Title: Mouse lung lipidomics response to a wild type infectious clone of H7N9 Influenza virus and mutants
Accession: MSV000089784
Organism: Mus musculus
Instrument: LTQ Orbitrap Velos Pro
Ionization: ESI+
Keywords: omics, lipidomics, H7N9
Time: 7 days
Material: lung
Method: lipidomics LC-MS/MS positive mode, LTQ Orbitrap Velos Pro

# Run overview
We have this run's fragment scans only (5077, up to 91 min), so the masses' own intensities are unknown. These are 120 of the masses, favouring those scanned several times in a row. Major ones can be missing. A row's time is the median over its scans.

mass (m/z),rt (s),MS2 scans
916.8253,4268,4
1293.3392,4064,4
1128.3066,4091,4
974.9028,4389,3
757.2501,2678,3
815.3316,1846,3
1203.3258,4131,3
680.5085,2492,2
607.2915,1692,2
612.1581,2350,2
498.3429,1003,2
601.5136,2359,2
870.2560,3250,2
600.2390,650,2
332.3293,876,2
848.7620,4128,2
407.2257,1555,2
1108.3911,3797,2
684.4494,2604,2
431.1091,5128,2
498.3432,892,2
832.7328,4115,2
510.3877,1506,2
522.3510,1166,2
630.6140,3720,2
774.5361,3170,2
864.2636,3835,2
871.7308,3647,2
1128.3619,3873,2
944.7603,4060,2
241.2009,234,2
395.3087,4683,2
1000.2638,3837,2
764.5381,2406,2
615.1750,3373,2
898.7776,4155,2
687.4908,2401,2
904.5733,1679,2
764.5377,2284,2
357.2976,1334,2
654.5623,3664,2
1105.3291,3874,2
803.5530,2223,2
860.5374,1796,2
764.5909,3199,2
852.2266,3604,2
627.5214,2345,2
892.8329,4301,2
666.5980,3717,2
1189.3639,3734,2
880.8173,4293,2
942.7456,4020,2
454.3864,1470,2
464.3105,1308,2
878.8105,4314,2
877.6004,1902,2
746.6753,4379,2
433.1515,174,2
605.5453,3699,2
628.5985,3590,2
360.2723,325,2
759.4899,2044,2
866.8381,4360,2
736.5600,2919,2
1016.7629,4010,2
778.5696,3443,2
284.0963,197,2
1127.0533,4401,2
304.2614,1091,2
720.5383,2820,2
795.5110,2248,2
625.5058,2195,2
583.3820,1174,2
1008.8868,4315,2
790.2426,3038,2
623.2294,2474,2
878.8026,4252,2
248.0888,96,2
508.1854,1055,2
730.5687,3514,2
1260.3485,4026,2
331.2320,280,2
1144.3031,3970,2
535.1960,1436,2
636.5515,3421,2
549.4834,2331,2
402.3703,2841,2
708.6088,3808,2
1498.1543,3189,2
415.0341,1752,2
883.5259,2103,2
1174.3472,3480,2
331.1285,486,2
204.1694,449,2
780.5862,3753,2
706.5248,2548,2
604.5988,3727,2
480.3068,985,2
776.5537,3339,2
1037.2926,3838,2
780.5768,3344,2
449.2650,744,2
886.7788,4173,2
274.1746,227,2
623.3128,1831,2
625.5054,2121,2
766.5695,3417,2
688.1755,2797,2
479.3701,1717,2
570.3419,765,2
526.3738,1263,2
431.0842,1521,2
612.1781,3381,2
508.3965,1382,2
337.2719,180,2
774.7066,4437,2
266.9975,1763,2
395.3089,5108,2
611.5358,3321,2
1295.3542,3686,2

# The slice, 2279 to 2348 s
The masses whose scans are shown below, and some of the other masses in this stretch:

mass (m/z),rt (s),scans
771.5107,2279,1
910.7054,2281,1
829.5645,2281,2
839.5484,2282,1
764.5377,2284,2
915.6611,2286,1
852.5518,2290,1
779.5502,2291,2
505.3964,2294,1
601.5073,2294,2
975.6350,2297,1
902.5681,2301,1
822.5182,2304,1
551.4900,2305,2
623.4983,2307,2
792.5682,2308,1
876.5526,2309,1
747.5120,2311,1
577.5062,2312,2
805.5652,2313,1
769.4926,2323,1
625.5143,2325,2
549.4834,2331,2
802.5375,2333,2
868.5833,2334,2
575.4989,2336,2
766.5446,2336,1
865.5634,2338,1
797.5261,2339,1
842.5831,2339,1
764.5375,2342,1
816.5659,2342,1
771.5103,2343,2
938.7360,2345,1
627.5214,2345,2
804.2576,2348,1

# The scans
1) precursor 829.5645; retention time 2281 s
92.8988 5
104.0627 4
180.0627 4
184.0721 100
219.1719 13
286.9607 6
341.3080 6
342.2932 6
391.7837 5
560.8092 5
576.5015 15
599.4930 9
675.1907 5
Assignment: Ion C44H82N2O10P+, likely [M+NH4]+ of C44H78NO10P; structure open. (p = 0.75) Likely class: Glycerophospholipids.

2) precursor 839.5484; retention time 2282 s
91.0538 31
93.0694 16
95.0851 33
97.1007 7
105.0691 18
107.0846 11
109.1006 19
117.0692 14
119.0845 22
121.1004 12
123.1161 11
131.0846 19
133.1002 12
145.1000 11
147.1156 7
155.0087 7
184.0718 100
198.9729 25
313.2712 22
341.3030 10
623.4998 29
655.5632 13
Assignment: Likely the lipid PS 39:6 (C45H76NO10P, [M+NH4]+). (p = 0.76)

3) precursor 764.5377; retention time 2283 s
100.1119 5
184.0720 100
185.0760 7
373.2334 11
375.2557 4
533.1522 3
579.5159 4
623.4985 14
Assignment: Lipid PS 34:0 (C40H78NO10P, [M+H]+); chains and positions are not fixed. (p = 0.93)

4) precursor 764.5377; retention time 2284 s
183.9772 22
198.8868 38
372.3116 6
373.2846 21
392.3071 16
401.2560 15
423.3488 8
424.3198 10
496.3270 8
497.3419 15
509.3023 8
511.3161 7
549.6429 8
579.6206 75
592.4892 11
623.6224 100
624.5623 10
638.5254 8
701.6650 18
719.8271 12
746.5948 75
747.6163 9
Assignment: Best ion formula, uncertain: C40H79NO10P+. This scan alone may not settle the call. Some main peaks are unassigned, so the spectrum may be mixed.

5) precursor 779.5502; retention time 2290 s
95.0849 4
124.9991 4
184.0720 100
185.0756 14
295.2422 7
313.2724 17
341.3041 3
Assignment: Ion C40H80N2O10P+, likely [M+NH4]+ of C40H76NO10P; structure open. (p = 0.73)

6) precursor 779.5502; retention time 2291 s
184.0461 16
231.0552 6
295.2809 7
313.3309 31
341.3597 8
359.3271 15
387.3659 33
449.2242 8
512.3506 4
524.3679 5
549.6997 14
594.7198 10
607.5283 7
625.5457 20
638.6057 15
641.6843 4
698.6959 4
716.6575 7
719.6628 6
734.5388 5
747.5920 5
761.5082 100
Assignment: Best ion formula, uncertain: C40H80N2O10P+. This scan alone may not settle the call.

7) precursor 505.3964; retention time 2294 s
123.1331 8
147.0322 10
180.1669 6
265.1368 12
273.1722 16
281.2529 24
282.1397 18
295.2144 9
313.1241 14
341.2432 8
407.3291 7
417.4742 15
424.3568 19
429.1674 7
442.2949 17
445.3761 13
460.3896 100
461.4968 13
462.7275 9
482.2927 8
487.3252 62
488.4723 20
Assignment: Mass differences fit C2H4O2 to 445.3761. Best ion formula, uncertain: C30H53N2O4+.

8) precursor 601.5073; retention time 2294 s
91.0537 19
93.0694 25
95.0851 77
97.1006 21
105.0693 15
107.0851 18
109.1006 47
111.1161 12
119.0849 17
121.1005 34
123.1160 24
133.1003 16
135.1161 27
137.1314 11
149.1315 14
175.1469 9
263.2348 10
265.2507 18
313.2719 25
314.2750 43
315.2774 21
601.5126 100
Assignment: By mass alone: 135.1161 C10H15+, 121.1005 C9H13+, 109.1006 C8H13+, 95.0851 C7H11+, 93.0694 C7H9+.

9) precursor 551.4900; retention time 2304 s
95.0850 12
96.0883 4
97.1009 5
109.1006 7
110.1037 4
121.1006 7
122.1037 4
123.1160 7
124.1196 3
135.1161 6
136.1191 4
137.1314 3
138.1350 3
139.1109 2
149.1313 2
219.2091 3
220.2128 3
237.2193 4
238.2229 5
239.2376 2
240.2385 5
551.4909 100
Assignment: By mass alone: 135.1161 C10H15+, 123.1160 C9H15+, 121.1006 C9H13+, 109.1006 C8H13+, 95.0850 C7H11+. Candidate ion formulas, none certain: C37H63N2O+ 0.12.

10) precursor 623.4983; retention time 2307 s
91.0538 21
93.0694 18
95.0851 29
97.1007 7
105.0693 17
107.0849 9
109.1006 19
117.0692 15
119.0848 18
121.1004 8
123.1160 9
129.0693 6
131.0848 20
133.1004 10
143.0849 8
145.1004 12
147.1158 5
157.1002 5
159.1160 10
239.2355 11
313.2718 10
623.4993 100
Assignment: Ion C41H67O4+, likely [M+H-H2O]+ of C41H68O5; structure open. (p = 0.96) Likely class: Glycerolipids.

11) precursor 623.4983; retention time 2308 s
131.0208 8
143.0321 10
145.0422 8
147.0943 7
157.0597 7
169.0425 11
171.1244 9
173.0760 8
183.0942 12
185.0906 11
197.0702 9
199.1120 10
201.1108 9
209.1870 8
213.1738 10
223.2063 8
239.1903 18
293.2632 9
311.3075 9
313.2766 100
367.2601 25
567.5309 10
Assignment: Composition C41H67O4+; not identified further. This scan alone may not settle the call.

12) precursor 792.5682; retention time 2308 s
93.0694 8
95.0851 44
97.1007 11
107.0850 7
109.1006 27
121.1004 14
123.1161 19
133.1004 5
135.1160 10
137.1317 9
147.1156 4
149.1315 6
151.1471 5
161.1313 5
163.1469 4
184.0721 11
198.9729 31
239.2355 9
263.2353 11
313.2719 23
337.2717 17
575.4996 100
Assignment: Best ion formula, uncertain: C42H83NO10P+. (p = 0.62)

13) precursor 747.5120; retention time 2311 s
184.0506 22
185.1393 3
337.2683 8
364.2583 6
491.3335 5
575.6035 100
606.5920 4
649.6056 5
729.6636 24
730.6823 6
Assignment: Best ion formula, uncertain: C40H76O10P+. Some main peaks are unassigned, so the spectrum may be mixed.

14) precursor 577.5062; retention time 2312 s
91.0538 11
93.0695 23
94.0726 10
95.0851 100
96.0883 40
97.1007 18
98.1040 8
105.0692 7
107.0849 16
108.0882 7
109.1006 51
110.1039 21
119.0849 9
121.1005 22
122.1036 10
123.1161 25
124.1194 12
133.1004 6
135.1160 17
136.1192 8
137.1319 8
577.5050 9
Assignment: By mass alone: 123.1161 C9H15+, 121.1005 C9H13+, 109.1006 C8H13+, 95.0851 C7H11+, 93.0695 C7H9+.

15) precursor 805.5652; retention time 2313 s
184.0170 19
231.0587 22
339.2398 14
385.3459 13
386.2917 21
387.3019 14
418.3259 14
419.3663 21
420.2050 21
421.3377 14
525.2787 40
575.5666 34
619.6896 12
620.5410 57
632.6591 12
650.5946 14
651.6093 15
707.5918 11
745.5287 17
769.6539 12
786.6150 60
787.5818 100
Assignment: Mass differences fit H3PO4 to 707.5918. Best ion formula, uncertain: C42H82N2O10P+. This scan alone may not settle the call. (p = 0.77)

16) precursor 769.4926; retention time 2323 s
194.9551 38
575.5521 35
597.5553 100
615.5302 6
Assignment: Ion C40H75NaO10P+, likely [M+Na]+ of C40H75O10P; structure open. (p = 0.87) Likely class: Glycerophospholipids. This scan alone may not settle the call.

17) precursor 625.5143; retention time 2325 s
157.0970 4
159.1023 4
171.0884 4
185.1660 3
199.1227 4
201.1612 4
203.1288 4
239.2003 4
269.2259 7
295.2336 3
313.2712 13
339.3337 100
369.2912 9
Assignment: Composition C41H69O4+; not identified further. This scan alone may not settle the call. Some main peaks are unassigned, so the spectrum may be mixed.

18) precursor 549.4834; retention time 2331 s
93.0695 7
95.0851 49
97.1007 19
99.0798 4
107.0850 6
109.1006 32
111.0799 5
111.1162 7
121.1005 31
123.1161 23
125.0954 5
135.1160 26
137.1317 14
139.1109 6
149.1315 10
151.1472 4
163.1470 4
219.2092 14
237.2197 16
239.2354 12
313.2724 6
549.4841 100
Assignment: Composition C35H65O4+; not identified further. (p = 0.99) Likely class: Glycerolipids.

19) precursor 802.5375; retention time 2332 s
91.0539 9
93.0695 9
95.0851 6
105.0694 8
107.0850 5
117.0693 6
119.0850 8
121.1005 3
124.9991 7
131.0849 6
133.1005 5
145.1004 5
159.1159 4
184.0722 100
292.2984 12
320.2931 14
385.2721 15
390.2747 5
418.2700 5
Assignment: By mass alone: 119.0850 C9H11+, 105.0694 C8H9+, 95.0851 C7H11+, 93.0695 C7H9+, 91.0539 C7H7+.

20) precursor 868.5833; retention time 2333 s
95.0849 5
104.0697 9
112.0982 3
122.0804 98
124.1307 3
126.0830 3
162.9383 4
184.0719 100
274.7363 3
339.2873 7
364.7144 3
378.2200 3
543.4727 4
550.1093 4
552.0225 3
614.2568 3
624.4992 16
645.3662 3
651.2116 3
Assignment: The ion is best explained as C51H83NO8P+.

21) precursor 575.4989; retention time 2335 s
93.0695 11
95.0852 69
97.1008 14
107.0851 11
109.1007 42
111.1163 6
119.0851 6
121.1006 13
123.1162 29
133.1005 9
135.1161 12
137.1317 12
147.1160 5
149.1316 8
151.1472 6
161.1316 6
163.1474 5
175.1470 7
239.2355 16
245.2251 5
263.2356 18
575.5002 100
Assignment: Composition C37H67O4+; not identified further. (p = 0.99) Likely class: Glycerolipids.

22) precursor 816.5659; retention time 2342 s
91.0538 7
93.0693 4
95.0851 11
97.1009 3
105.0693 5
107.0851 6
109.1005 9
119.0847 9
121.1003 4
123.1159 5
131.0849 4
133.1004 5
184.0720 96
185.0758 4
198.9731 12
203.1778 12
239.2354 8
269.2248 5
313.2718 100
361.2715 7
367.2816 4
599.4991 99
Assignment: By mass alone: 119.0847 C9H11+, 109.1005 C8H13+, 107.0851 C8H11+, 95.0851 C7H11+, 91.0538 C7H7+.

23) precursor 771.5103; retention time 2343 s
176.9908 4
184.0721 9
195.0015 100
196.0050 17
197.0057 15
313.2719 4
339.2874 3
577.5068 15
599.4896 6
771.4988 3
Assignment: Best ion formula, uncertain: C40H77NaO10P+. (p = 0.54) Likely class: Glycerophospholipids.

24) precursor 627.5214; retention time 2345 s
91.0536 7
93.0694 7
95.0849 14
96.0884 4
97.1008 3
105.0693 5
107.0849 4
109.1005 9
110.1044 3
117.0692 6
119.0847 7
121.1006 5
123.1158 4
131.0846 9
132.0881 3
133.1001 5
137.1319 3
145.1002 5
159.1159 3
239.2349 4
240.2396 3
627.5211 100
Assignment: By mass alone: 131.0846 C10H11+, 119.0847 C9H11+, 109.1005 C8H13+, 95.0849 C7H11+, 91.0536 C7H7+.

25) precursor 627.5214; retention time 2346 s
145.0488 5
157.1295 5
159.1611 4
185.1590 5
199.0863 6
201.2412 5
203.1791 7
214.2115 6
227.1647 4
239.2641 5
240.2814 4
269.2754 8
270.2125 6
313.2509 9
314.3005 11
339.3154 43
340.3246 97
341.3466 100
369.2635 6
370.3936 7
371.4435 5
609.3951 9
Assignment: Best ion formula, uncertain: C41H69O4+. The selected precursor is its M+2 isotope peak.

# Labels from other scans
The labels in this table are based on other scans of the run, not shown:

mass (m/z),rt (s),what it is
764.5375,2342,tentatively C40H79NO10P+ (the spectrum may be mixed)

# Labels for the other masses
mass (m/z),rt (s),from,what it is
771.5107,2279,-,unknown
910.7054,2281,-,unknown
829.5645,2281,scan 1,probably C44H78NO10P [M+NH4]+
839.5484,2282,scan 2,"likely PS 39:6, C45H76NO10P [M+NH4]+"
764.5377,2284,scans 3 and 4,"PS 34:0, C40H78NO10P [M+H]+"
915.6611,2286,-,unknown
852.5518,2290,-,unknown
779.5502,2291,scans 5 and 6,probably C40H76NO10P [M+NH4]+
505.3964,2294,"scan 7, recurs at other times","tentatively C30H53N2O4+ (perhaps background, or a peak's tail)"
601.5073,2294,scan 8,unknown
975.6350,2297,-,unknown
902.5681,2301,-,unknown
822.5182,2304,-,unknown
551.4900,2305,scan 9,unknown
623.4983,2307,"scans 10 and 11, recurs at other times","probably C41H68O5 [M+H-H2O]+ (perhaps background, or a peak's tail)"
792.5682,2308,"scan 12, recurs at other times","tentatively C42H83NO10P+ (perhaps background, or a peak's tail)"
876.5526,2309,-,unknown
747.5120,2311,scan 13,tentatively C40H76O10P+ (the spectrum may be mixed)
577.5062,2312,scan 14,unknown
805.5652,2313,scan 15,tentatively C42H82N2O10P+
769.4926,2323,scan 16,probably C40H75O10P [M+Na]+
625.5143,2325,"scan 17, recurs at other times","probably C41H69O4+ (the spectrum may be mixed) (perhaps background, or a peak's tail)"
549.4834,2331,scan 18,C35H65O4+
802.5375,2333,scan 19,unknown
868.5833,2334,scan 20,C51H83NO8P+
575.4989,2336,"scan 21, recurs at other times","C37H67O4+ (perhaps background, or a peak's tail)"
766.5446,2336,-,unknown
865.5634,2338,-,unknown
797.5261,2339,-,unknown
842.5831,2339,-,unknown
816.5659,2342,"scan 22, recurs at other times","unknown (perhaps background, or a peak's tail)"
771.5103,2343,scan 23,tentatively C40H77NaO10P+
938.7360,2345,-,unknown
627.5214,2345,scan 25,perhaps an isotope peak of C41H69O4+
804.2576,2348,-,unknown